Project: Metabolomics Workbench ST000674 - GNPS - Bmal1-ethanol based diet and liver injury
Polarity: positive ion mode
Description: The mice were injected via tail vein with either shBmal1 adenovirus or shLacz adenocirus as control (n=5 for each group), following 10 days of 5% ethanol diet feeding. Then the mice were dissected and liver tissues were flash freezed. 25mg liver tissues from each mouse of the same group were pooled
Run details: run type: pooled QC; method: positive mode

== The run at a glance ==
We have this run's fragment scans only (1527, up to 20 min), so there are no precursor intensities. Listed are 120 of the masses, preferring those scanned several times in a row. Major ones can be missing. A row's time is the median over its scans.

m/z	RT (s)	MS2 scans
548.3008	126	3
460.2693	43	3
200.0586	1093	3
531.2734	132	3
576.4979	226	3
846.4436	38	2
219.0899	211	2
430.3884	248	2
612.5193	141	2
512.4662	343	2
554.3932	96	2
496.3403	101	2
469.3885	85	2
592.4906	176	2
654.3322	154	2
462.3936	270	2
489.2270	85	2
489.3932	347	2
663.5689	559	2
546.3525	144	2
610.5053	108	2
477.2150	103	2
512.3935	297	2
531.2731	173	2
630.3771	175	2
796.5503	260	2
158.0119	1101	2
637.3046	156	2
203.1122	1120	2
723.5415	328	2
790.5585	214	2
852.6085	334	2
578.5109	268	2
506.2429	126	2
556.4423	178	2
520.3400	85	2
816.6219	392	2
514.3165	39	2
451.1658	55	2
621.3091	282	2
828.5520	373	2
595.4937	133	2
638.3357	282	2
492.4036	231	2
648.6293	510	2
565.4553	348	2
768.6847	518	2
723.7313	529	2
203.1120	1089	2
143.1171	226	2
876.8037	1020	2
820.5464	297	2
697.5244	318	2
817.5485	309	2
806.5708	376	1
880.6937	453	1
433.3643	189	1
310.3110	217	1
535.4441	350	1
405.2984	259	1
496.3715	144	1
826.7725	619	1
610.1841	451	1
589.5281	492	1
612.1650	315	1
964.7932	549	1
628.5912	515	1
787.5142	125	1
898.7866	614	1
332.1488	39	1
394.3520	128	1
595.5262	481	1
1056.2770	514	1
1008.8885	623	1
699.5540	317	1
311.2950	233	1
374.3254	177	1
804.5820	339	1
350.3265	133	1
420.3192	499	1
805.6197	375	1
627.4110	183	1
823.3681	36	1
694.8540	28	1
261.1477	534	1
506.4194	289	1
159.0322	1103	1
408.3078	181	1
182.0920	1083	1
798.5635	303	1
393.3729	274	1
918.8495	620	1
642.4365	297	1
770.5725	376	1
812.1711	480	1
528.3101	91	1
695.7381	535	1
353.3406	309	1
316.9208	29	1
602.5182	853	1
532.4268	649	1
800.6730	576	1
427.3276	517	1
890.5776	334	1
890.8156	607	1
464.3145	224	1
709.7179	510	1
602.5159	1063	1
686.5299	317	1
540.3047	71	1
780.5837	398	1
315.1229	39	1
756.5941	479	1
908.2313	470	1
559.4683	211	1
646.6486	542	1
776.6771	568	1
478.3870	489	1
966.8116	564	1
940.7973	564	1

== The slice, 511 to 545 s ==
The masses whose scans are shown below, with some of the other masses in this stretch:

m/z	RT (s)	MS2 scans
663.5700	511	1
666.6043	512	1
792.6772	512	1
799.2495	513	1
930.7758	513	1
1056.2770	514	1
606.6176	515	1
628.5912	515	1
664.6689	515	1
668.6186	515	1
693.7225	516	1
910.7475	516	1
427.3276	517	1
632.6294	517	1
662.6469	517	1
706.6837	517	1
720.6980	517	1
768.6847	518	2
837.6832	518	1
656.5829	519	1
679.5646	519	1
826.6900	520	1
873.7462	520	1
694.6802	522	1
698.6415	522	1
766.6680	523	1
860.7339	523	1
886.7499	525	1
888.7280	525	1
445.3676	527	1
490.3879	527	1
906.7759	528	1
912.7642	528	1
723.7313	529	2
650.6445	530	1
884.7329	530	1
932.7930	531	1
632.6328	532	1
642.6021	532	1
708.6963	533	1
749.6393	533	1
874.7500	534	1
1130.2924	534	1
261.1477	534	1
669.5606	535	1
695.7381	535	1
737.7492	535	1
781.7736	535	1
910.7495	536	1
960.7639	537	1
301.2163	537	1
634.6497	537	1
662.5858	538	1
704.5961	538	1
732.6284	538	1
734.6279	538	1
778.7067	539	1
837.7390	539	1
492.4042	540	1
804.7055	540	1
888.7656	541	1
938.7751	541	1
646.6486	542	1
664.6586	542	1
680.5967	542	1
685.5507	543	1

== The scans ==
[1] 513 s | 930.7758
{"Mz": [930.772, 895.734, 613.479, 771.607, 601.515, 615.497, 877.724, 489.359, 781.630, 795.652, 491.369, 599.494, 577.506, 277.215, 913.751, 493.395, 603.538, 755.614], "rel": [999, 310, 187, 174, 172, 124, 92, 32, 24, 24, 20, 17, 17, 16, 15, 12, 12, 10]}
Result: No confident formula. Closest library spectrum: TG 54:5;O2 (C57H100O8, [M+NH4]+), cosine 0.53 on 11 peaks; too weak to name it.

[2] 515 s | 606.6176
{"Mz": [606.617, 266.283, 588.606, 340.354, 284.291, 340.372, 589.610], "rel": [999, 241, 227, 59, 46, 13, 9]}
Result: Ion formula probably C40H80NO2+. Another ion of the same compound would help confirm this.

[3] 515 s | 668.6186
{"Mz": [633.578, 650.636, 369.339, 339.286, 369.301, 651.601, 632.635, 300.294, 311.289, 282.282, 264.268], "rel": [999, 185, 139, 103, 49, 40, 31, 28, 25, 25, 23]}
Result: Ion formula probably C41H82NO5+. A better scan would help confirm this.

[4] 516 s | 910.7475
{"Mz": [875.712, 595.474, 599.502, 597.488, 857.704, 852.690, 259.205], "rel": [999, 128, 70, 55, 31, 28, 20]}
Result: Ion formula probably C57H100NO7+.
Peak assignments: 595.474 C39H63O4+; 597.488 C39H65O4+; 599.502 C39H67O4+; 875.712 C57H95O6+ (H2O + NH3 lost)

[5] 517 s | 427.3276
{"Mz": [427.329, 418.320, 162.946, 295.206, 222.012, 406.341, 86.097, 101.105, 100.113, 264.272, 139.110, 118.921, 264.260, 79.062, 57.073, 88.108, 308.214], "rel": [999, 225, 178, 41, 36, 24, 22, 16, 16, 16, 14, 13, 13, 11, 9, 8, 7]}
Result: By mass alone: 100.113 C6H14N+, 86.097 C5H12N+. No confident formula. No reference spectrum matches.

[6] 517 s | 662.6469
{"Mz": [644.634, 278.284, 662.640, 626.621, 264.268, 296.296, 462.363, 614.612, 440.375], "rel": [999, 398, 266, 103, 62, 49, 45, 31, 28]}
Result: Tentatively the lipid Cer 43:2;O2 (C43H83NO3, [M+H]+). (p = 0.59).
Peak assignments: 264.268 C18H34N+; 278.284 C19H36N+; 296.296 C19H38NO+; 644.634 C43H82NO2+ (H2O lost); 662.640 C43H84NO3+ precursor

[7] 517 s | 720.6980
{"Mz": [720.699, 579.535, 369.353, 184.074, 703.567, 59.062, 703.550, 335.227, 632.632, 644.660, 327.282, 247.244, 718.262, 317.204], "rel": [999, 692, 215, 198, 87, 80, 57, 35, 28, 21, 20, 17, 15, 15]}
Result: Ranked ion formulas (unconfirmed): C45H90N3O3+ 0.36. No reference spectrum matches.

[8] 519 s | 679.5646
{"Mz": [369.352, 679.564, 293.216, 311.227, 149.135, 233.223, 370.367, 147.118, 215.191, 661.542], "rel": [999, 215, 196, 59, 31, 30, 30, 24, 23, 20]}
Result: Ion formula probably C45H75O4+. (p = 0.70). Class: Steroids and steroid derivatives. A better scan would help confirm this.
Peak assignments: 369.352 C27H45+; 679.564 C45H75O4+ precursor

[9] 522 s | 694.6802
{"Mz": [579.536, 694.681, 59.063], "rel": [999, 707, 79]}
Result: Likely inorganic or metal-containing ion. (p = 0.80)

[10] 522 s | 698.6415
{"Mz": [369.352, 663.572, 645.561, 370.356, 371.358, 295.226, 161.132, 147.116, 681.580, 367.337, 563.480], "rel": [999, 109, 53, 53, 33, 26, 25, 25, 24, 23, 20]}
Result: Ranked ion formulas (unconfirmed): C46H84NO3+ 0.26. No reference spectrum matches.

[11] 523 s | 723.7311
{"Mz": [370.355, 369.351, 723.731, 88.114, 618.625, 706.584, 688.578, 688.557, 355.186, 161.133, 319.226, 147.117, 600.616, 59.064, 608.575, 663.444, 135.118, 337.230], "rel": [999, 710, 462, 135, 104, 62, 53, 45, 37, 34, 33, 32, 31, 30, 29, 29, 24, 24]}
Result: Ranked ion formulas (unconfirmed): C46H95N2O3+ 0.23. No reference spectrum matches.

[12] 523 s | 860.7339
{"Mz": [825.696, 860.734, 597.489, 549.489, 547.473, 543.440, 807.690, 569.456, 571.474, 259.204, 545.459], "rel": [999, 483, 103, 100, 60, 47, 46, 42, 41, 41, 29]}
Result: Ion C53H98NO7+, likely [M+NH4]+ of C53H94O7; structure open. (p = 0.95). Class: Glycerolipids.
Peak assignments: 543.440 C35H59O4+; 547.473 C35H63O4+; 549.489 C35H65O4+; 571.474 C37H63O4+; 807.690 C53H91O5+ (2 H2O + NH3 lost); 825.696 C53H93O6+ (H2O + NH3 lost); 860.734 C53H98NO7+ precursor

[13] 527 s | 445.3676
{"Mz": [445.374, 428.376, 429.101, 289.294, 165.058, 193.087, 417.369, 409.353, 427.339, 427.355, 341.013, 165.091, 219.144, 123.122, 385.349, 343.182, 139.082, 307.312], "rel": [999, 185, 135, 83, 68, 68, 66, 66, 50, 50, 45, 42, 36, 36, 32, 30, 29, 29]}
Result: Losses from the precursor: C2H4O2 to 385.349. No confident formula. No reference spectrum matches.

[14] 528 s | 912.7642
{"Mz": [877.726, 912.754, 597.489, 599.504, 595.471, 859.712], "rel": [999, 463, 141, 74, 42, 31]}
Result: Ion formula probably C57H102NO7+.
Peak assignments: 595.471 C39H63O4+; 597.489 C39H65O4+; 599.504 C39H67O4+; 877.726 C57H97O6+ (H2O + NH3 lost)

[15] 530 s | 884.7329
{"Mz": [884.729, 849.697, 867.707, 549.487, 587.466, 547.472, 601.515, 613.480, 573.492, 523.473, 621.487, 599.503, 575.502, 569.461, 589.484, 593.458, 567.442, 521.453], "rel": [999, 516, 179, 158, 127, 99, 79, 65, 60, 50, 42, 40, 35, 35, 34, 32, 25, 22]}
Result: Losses from the precursor: NH3 to 867.707, H2O + NH3 to 849.697. No confident formula. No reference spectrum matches.

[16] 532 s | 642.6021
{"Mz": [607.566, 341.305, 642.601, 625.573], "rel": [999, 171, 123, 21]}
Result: Ion formula probably C39H80NO5+.
Peak assignments: 341.305 C21H41O3+; 607.566 C39H75O4+ (H2O + NH3 lost); 642.601 C39H80NO5+ precursor

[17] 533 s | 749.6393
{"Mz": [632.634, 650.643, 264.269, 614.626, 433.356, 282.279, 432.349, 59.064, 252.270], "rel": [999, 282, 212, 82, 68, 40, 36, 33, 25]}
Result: Ranked ion formulas (unconfirmed): C45H85N2O6+ 0.29. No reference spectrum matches.

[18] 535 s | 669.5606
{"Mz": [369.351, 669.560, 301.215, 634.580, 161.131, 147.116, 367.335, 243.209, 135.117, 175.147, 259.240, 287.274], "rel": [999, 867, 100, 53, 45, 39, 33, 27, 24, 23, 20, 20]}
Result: Tentatively CC(C=CC1=C(C)CCCC1(C)C)=CC=CC(C)=CC(=O)OC1CCC2(C)C(=CCC3C2CCC2(C)C(C(C)CCCC(C)C)CCC32)C1 or a related isomer (C47H72O2, [M+H]+). (p = 0.51).
Peak assignments: 301.215 C20H29O2+; 369.351 C27H45+; 669.560 C47H73O2+ precursor
Candidates for C47H72O2 [M+H]+, with the chance of each: CC(C=CC1=C(C)CCCC1(C)C)=CC=CC(C)=CC(=O)OC1CCC2(C)C(=CCC3C2CCC2(C)C(C(C)CCCC(C)C)CCC32)C1, p=0.26; CC(C=CC1=C(C)CCCC1(C)C)=CC=CC(C)=CC(=O)OC1CCC2(C)C(=CCC3C4CC(C(C)CCCC(C)C)CC4(C)CCC32)C1, p=0.11; something else, p=0.63

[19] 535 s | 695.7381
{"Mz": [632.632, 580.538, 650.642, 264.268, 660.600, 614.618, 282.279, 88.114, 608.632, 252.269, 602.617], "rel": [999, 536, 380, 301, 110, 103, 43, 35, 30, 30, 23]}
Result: Likely inorganic or metal-containing ion. (p = 0.80)

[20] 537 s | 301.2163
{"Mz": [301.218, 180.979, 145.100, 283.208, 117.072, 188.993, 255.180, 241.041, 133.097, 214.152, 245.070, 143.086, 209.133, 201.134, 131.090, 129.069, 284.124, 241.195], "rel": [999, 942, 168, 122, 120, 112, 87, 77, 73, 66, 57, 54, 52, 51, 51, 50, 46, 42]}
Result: Ion formula probably C20H29O2+.

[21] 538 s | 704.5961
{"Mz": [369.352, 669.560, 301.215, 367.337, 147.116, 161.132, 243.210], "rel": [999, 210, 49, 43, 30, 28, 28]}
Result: [M+NH4]+ of CE 20:5;O, C47H74O3. (p = 0.94).
Peak assignments: 367.337 C27H43+; 369.352 C27H45+; 669.560 C47H73O2+ (H2O + NH3 lost)

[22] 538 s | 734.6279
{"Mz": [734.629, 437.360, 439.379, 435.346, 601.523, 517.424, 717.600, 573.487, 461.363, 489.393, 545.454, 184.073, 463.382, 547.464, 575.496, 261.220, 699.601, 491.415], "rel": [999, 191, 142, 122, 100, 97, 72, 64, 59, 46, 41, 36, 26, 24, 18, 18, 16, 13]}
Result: The ion is C45H84NO6+. (p = 1.00). Class: Glycerolipids.
Peak assignments: 435.346 C27H47O4+; 439.379 C27H51O4+; 461.363 C29H49O4+; 489.393 C31H53O4+; 517.424 C33H57O4+; 545.454 C35H61O4+; 547.464 C34H61NO4+•; 573.487 C37H65O4+; 717.600 C45H81O6+ (NH3 lost); 734.629 C45H84NO6+ precursor

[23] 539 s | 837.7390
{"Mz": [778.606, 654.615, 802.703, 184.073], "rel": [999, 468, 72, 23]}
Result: Ion formula probably C51H98NO7+. The selected precursor is its M+1 isotope peak.

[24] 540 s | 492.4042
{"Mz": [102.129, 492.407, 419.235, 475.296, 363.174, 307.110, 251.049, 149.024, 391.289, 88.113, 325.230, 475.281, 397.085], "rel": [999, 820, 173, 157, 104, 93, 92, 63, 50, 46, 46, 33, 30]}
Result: Ion formula probably C30H54NO4+. This spectrum alone may not be enough to confirm it. (p = 0.62).
Peak assignments: 149.024 C8H5O3+; 492.407 C30H54NO4+ precursor

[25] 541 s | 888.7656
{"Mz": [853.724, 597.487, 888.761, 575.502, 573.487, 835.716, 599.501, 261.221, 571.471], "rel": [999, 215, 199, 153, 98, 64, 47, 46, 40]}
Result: The ion is C55H102NO7+. A better scan would help confirm this.

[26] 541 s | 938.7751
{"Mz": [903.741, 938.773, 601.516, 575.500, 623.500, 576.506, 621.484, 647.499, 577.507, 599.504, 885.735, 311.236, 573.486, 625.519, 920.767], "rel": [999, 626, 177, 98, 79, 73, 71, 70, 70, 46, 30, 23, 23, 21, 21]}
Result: Ion formula probably C59H102NO7+. The selected precursor is its M+2 isotope peak.

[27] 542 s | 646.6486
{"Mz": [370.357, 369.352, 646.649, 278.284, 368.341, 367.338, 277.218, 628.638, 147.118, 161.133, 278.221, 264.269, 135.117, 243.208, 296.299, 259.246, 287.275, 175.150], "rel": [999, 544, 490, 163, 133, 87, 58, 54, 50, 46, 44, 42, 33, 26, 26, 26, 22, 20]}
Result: Ion formula probably C43H84NO2+. Much of the strong signal is not assigned to this ion.

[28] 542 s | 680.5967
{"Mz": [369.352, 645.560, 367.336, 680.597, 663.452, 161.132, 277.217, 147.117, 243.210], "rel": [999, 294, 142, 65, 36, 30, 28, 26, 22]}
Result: Ion C45H78NO3+, likely [M+NH4]+ of C45H74O3; structure open. (p = 0.98). Class: Steroids and steroid derivatives.
Peak assignments: 367.336 C27H43+; 369.352 C27H45+; 645.560 C45H73O2+ (H2O + NH3 lost); 680.597 C45H78NO3+ precursor

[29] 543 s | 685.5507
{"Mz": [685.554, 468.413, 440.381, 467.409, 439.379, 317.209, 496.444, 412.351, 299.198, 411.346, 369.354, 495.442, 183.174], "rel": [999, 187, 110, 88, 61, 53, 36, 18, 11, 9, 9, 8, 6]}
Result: Appears at about the same time as scan 28, and together they fit one molecule, C45H74O3, as [M+NH4]+ there and [M+Na]+ here. That would make the ion C45H74NaO3+.

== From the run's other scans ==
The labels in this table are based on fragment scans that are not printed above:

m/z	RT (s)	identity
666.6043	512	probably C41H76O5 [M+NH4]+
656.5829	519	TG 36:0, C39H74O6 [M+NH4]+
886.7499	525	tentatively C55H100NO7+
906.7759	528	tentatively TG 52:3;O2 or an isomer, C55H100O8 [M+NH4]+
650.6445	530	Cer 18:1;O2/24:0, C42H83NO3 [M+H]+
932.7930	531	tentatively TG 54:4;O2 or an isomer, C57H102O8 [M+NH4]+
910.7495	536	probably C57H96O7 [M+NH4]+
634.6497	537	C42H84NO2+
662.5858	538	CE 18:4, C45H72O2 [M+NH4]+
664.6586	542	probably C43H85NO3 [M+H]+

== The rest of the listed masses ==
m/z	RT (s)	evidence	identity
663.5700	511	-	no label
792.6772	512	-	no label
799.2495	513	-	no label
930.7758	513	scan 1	no label
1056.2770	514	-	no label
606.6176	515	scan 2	tentatively C40H80NO2+
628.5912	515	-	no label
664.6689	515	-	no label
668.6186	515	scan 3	tentatively C41H82NO5+
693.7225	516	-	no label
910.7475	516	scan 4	tentatively C57H100NO7+
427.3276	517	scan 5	no label
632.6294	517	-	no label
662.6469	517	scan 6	tentatively Cer 43:2;O2, C43H83NO3 [M+H]+
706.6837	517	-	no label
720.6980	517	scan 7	no label
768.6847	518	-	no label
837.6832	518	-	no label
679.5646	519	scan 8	tentatively C45H75O4+
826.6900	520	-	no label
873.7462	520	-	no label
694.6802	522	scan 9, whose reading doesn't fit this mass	no label
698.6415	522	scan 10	no label
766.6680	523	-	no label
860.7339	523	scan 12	probably C53H94O7 [M+NH4]+
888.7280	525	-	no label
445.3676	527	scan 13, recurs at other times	no label (perhaps background, or a peak's tail)
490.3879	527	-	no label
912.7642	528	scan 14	tentatively C57H102NO7+
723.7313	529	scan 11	no label
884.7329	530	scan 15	no label
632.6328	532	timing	probably [M+H-H2O]+ of the molecule that gives 650.6445 (Cer 18:1;O2/24:0)
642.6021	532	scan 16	tentatively C39H80NO5+
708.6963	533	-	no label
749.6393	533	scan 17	no label
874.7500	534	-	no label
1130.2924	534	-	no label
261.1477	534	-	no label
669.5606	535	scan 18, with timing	tentatively CC(C=CC1=C(C)CCCC1(C)C)=CC=CC(C)=CC(=O)OC1CCC2(C)C(=CCC3C2CCC2(C)C(C(C)CCCC(C)C)CCC32)C1 or an isomer, C47H72O2 [M+H]+, though it may just be [M+H-H2O]+ of the molecule that gives 704.5961 (CE 20:5;O)
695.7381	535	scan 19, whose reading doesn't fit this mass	no label
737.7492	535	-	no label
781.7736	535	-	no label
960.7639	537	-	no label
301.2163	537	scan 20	tentatively C20H29O2+
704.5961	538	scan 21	CE 20:5;O, C47H74O3 [M+NH4]+
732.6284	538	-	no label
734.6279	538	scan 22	C45H84NO6+
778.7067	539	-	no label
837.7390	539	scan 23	perhaps an isotope peak of C51H98NO7+
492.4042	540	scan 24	tentatively C30H54NO4+
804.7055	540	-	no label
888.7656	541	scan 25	probably C55H102NO7+
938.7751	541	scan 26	perhaps an isotope peak of C59H102NO7+
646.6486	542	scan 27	tentatively C43H84NO2+ (the spectrum may be mixed)
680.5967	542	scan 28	probably C45H74O3 [M+NH4]+
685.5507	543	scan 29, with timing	probably [M+Na]+ of the molecule that gives 680.5967 (C45H74O3)

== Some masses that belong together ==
- At 530 s, 2 masses probably come from one molecule, Cer 18:1;O2/24:0 (C42H83NO3): 650.6445 [M+H]+ and 632.6328 [M+H-H2O]+.
- At 542 s, 2 masses probably come from one molecule, C45H74O3: 680.5967 [M+NH4]+ and 685.5507 [M+Na]+.